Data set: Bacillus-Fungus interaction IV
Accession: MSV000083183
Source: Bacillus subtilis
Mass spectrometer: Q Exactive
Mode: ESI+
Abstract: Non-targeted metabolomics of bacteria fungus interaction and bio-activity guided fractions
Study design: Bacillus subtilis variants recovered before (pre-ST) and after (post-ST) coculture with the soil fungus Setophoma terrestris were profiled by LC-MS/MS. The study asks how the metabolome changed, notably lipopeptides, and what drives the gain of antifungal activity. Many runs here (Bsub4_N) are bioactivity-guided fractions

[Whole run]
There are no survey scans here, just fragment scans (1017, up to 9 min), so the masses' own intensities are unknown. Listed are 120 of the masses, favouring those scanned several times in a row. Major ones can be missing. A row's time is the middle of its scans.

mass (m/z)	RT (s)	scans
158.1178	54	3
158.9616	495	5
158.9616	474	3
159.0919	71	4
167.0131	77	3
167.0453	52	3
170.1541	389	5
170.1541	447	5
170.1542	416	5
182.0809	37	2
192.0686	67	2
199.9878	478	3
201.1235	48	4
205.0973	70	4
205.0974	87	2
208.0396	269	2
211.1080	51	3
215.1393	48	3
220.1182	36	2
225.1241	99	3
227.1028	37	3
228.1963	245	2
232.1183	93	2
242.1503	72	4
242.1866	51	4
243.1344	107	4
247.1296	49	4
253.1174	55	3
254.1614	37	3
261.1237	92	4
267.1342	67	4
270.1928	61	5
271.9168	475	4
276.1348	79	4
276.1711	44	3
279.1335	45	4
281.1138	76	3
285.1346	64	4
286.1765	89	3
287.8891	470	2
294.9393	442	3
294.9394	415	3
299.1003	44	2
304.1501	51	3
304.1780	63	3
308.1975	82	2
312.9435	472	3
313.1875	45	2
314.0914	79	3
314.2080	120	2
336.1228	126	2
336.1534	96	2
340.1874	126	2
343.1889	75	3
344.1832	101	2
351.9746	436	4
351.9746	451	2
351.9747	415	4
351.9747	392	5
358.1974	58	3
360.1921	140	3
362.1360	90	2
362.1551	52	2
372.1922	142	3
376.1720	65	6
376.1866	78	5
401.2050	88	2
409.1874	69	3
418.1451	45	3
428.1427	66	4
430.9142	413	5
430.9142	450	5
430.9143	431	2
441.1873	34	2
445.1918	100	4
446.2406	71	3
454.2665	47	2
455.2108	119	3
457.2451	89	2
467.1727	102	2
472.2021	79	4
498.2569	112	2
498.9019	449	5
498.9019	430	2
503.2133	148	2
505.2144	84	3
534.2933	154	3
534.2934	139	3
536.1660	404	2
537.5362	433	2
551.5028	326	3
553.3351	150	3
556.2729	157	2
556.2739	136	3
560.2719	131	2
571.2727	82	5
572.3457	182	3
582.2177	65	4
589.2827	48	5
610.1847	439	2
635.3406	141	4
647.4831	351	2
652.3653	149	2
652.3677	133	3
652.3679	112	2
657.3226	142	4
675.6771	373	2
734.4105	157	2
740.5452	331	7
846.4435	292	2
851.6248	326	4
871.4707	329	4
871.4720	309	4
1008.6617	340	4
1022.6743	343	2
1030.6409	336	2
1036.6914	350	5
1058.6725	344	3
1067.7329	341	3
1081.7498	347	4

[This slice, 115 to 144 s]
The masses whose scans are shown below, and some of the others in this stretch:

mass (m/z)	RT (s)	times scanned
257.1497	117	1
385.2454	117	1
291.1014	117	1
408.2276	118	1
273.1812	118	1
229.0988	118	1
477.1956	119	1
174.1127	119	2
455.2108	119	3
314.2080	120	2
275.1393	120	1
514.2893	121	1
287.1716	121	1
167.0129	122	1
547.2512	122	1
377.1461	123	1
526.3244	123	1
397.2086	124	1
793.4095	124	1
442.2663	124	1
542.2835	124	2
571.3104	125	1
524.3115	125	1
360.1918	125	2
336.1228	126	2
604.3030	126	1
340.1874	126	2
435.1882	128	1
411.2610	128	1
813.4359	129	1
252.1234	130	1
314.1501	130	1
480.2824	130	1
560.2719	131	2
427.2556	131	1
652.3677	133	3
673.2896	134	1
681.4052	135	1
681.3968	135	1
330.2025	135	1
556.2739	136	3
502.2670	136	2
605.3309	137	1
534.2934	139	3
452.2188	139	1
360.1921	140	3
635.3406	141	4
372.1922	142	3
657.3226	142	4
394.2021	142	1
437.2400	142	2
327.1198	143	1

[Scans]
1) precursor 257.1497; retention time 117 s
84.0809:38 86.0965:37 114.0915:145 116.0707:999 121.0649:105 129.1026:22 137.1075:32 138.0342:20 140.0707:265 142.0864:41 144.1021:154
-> C12H21N2O4+; most likely C12H20N2O4 as [M+H]+. No structure assigned. Estimated probability 0.92. Likely class: Carboxylic acids and derivatives.

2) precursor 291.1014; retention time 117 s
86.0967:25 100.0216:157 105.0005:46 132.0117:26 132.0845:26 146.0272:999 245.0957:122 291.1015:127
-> C11H19N2O5S+; most likely C11H18N2O5S as [M+H]+. No structure assigned. Estimated probability 1.00.
Structure candidates for C11H18N2O5S [M+H]+, most likely first:
- CC(C)C(NC(=O)C1CSCC(C(=O)O)N1)C(=O)O (in silico) (0.09)
- CC(C)C(NC(=O)C1(C)NC(C(=O)O)CS1)C(=O)O (in silico) (0.08)
- not listed (0.83)

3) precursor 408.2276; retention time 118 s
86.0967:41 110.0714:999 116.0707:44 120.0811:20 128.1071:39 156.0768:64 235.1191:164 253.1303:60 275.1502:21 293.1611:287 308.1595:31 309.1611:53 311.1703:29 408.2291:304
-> Small ions: 156.0768 C6H10N3O2+, 110.0714 C5H8N3+. Commonly read as 110.0714 (histidine immonium), though other structures fit.

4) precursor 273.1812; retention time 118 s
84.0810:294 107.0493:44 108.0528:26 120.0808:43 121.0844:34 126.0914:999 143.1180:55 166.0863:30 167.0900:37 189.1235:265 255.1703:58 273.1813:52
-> C13H25N2O4+; most likely C13H24N2O4 as [M+H]+. No structure assigned. Estimated probability 0.99. Likely class: Carboxylic acids and derivatives.
Structure candidates for C13H24N2O4 [M+H]+, most likely first:
- CCCCC(=O)NC(CCCCNC(C)=O)C(=O)O (in silico) (0.15)
- 2-acetamido-6-(pentanoylamino)hexanoic acid, CCCCC(=O)NCCCCC(NC(C)=O)C(=O)O (0.10)
- CC(=O)NCCCCC(NC(=O)CC(C)C)C(=O)O (in silico) (0.03)
- not listed (0.72)

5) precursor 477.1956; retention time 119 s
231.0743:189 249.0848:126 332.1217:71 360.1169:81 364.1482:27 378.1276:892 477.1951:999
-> C20H30N4NaO8+; most likely C20H30N4O8 as [M+Na]+. No structure assigned. Estimated probability 0.97. Likely class: Polypeptides.
Structure candidates for C20H30N4O8 [M+Na]+, most likely first:
- CC(C)C(NC(=O)C(CCC(=O)O)NC(=O)C1CCCN1C(=O)C1CCC(=O)N1)C(=O)O (in silico) (0.15)
- not listed (0.85)

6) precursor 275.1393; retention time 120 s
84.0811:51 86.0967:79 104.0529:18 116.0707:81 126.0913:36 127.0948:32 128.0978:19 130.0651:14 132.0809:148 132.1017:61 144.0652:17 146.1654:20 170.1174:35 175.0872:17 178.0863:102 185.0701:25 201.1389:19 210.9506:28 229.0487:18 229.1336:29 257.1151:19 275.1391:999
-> The ion is C15H19N2O3+. Estimated probability 0.94.

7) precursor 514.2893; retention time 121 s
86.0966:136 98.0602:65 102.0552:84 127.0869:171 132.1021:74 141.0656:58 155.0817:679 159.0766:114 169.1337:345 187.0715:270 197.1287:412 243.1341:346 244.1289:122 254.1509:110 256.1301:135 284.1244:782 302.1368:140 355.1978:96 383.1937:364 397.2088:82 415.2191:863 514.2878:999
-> C23H40N5O8+; most likely C23H39N5O8 as [M+H]+. No structure assigned. Estimated probability 0.95.

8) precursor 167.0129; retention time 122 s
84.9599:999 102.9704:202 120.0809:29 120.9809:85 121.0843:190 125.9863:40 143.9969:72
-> Likely inorganic or metal-containing ion. This scan alone may not settle the call. Estimated probability 0.78.

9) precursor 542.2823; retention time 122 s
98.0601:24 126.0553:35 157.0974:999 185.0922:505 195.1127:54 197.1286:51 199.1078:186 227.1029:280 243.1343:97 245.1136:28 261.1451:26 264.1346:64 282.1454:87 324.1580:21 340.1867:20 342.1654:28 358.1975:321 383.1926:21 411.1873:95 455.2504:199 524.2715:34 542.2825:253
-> C24H40N5O9+; most likely C24H39N5O9 as [M+H]+. No structure assigned. Estimated probability 1.00.
Structure candidates for C24H39N5O9 [M+H]+, most likely first:
- CC(C)CC(NC(=O)C(CCC(=O)O)NC(=O)C1CCCN1C(=O)C1CCCN1C(=O)C(N)CO)C(=O)O (in silico) (0.12)
- CCC(C)C(NC(=O)C(CCC(=O)O)NC(=O)C1CCCN1C(=O)C1CCCN1C(=O)C(N)CO)C(=O)O (in silico) (0.08)
- not listed (0.80)

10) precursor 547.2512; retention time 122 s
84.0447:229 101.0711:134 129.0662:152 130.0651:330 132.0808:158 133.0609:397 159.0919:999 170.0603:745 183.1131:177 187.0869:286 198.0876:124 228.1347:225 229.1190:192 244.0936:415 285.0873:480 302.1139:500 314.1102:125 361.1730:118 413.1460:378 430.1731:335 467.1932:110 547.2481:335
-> C25H35N6O8+; most likely C25H34N6O8 as [M+H]+. No structure assigned. Estimated probability 0.95. Likely class: Polypeptides.
Structure candidates for C25H34N6O8 [M+H]+, most likely first:
- CC(C)C(NC(=O)C(CCC(N)=O)NC(=O)C(CC(=O)O)NC(=O)C(N)Cc1c[nH]c2ccccc12)C(=O)O (in silico) (0.22)
- not listed (0.78)

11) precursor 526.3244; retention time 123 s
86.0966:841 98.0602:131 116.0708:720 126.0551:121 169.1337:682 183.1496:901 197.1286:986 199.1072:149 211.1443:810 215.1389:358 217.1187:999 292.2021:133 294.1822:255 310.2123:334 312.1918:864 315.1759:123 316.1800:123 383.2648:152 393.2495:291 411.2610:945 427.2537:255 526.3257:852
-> C25H44N5O7+; most likely C25H43N5O7 as [M+H]+. No structure assigned. Estimated probability 0.99. Likely class: Polypeptides.

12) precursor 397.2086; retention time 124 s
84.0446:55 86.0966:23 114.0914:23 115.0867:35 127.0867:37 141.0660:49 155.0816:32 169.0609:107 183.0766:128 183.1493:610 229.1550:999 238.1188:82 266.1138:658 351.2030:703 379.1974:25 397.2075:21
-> C18H29N4O6+; most likely C18H28N4O6 as [M+H]+. No structure assigned. Estimated probability 0.96. Likely class: Polypeptides.
Structure candidates for C18H28N4O6 [M+H]+, most likely first:
- CCC(C)C(NC(=O)C1CCCN1C(=O)CNC(=O)C1CCC(=O)N1)C(=O)O (in silico) (0.18)
- CC(C)CC(NC(=O)C1CCCN1C(=O)CNC(=O)C1CCC(=O)N1)C(=O)O (in silico) (0.05)
- not listed (0.77)

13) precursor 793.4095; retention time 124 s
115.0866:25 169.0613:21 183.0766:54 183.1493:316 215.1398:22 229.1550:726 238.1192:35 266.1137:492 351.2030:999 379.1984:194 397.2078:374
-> Comes out with scan 12, and the two masses fit one molecule, C18H28N4O6, as [M+H]+ there and [2M+H]+ here. So this ion is probably C36H57N8O12+.
Structure candidates for C18H28N4O6 [2M+H]+, most likely first:
- CCC(C)C(NC(=O)C1CCCN1C(=O)CNC(=O)C1CCC(=O)N1)C(=O)O (in silico) (0.19)
- CC(C)CC(NC(=O)C1CCCN1C(=O)CNC(=O)C1CCC(=O)N1)C(=O)O (in silico) (0.03)
- not listed (0.78)

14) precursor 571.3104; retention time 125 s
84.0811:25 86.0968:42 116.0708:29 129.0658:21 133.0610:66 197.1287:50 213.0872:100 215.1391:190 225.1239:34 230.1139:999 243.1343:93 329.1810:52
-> C25H43N6O9+; most likely C25H42N6O9 as [M+H]+. No structure assigned. Estimated probability 0.97. Likely class: Polypeptides.
Structure candidates for C25H42N6O9 [M+H]+, most likely first:
- CCC(C)C(NC(=O)C(N)CCC(=O)O)C(=O)NC(C(=O)N1CCCC1C(=O)NC(CC(N)=O)C(=O)O)C(C)C (0.49)
- not listed (0.51)

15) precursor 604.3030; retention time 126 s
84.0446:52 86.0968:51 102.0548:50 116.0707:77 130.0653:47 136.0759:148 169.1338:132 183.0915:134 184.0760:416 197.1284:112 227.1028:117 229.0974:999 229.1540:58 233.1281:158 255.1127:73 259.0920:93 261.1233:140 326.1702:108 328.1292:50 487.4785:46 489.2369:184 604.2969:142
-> Small ions: 169.1338 C9H17N2O+, 136.0759 C8H10NO+, 116.0707 C5H10NO2+, 86.0968 C5H12N+, 84.0446 C4H6NO+. Ranked ion formulas (unconfirmed): C34H42N3O7+ 0.15.

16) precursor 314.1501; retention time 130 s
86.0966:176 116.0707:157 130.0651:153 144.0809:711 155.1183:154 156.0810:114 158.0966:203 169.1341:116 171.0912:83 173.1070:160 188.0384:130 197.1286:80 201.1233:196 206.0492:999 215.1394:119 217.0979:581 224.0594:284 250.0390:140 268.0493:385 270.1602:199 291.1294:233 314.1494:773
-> Mass differences fit CO2 to 270.1602. Tentative composition C17H20N3O3+. Estimated probability 0.77.

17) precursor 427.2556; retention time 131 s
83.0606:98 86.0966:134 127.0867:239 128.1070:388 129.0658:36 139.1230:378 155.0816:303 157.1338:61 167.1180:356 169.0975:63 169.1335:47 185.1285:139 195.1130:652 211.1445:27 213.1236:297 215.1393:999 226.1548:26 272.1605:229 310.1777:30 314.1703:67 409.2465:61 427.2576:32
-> C20H35N4O6+; most likely C20H34N4O6 as [M+H]+. No structure assigned. Estimated probability 0.82.

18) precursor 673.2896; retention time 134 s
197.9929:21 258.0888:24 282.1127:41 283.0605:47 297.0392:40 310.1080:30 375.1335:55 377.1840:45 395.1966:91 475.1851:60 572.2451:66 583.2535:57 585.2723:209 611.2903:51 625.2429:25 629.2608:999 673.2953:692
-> Ranked ion formulas (unconfirmed): C39H42N2NaO7+ 0.24.

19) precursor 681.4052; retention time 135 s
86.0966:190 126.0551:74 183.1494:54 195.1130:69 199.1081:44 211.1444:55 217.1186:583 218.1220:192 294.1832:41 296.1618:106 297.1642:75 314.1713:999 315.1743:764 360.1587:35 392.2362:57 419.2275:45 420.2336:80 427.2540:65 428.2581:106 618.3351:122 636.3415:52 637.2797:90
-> Small ions: 126.0551 C6H8NO2+, 86.0966 C5H12N+. Commonly read as 86.0966 (leucine or isoleucine immonium), though other structures fit.

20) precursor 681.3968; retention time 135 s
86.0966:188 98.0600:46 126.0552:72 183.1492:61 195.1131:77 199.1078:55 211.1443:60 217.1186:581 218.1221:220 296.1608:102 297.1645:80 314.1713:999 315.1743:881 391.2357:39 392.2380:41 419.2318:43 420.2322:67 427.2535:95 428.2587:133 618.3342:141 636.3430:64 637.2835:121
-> Small ions: 126.0552 C6H8NO2+, 86.0966 C5H12N+. Commonly read as 86.0966 (leucine or isoleucine immonium), though other structures fit.

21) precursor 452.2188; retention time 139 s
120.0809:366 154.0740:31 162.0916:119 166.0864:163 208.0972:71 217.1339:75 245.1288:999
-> Tentative composition C25H30N3O5+. Estimated probability 0.69.

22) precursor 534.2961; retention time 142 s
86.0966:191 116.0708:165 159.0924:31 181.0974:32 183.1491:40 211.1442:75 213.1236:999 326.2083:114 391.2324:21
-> Small ions: 116.0708 C5H10NO2+, 86.0966 C5H12N+.

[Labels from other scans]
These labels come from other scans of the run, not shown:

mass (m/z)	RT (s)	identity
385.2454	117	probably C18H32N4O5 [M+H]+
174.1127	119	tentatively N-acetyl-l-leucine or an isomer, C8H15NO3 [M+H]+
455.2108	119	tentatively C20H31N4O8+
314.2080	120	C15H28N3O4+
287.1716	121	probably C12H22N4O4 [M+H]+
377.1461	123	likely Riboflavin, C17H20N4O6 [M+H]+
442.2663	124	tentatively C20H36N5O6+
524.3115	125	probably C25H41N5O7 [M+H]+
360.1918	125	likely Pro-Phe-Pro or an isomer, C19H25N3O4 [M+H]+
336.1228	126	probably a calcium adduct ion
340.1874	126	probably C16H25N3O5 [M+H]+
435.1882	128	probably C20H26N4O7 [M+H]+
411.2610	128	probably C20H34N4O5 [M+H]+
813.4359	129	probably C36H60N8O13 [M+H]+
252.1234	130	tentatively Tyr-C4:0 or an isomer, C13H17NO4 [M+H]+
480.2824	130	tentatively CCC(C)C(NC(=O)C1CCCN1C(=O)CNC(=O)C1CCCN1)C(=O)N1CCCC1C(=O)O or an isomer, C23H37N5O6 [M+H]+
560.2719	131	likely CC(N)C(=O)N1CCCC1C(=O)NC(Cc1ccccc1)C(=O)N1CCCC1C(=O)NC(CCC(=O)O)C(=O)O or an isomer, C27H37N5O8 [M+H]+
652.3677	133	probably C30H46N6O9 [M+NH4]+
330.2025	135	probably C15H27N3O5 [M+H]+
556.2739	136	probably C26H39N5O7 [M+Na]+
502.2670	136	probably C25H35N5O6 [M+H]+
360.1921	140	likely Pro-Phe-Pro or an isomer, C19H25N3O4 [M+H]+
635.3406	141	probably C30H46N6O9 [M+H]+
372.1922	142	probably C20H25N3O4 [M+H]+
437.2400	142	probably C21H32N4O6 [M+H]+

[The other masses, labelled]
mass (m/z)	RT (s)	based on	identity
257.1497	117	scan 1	probably C12H20N2O4 [M+H]+
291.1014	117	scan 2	probably C11H18N2O5S [M+H]+
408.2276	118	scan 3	not assigned
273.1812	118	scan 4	probably C13H24N2O4 [M+H]+
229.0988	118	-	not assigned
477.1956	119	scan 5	probably C20H30N4O8 [M+Na]+
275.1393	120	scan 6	C15H19N2O3+
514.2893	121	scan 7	probably C23H39N5O8 [M+H]+
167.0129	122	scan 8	probably an inorganic or metal-containing ion
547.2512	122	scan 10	probably C25H34N6O8 [M+H]+
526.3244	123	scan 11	probably C25H43N5O7 [M+H]+
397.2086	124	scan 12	probably C18H28N4O6 [M+H]+
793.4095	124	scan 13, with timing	probably [2M+H]+ of the molecule that gives 397.2086 (C18H28N4O6)
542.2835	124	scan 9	probably C24H39N5O9 [M+H]+
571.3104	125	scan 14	probably C25H42N6O9 [M+H]+
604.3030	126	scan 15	not assigned
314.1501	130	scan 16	tentatively C17H20N3O3+
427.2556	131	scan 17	probably C20H34N4O6 [M+H]+
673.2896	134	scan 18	not assigned
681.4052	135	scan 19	not assigned
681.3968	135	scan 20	not assigned
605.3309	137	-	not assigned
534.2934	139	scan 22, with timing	probably [M+H]+ of the molecule that gives 556.2739 (C26H39N5O7)
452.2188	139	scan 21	tentatively C25H30N3O5+
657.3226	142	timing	probably [M+Na]+ of the molecule that gives 635.3406 (C30H46N6O9)
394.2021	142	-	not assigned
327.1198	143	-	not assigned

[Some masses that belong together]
- At 124 s, 2 masses probably come from one molecule, C18H28N4O6: 397.2086 [M+H]+ and 793.4095 [2M+H]+.
- At 136 s, 2 masses probably come from one molecule, C26H39N5O7: 556.2739 [M+Na]+ and 534.2934 [M+H]+.
- At 141 s, 2 masses probably come from one molecule, C30H46N6O9: 635.3406 [M+H]+ and 657.3226 [M+Na]+.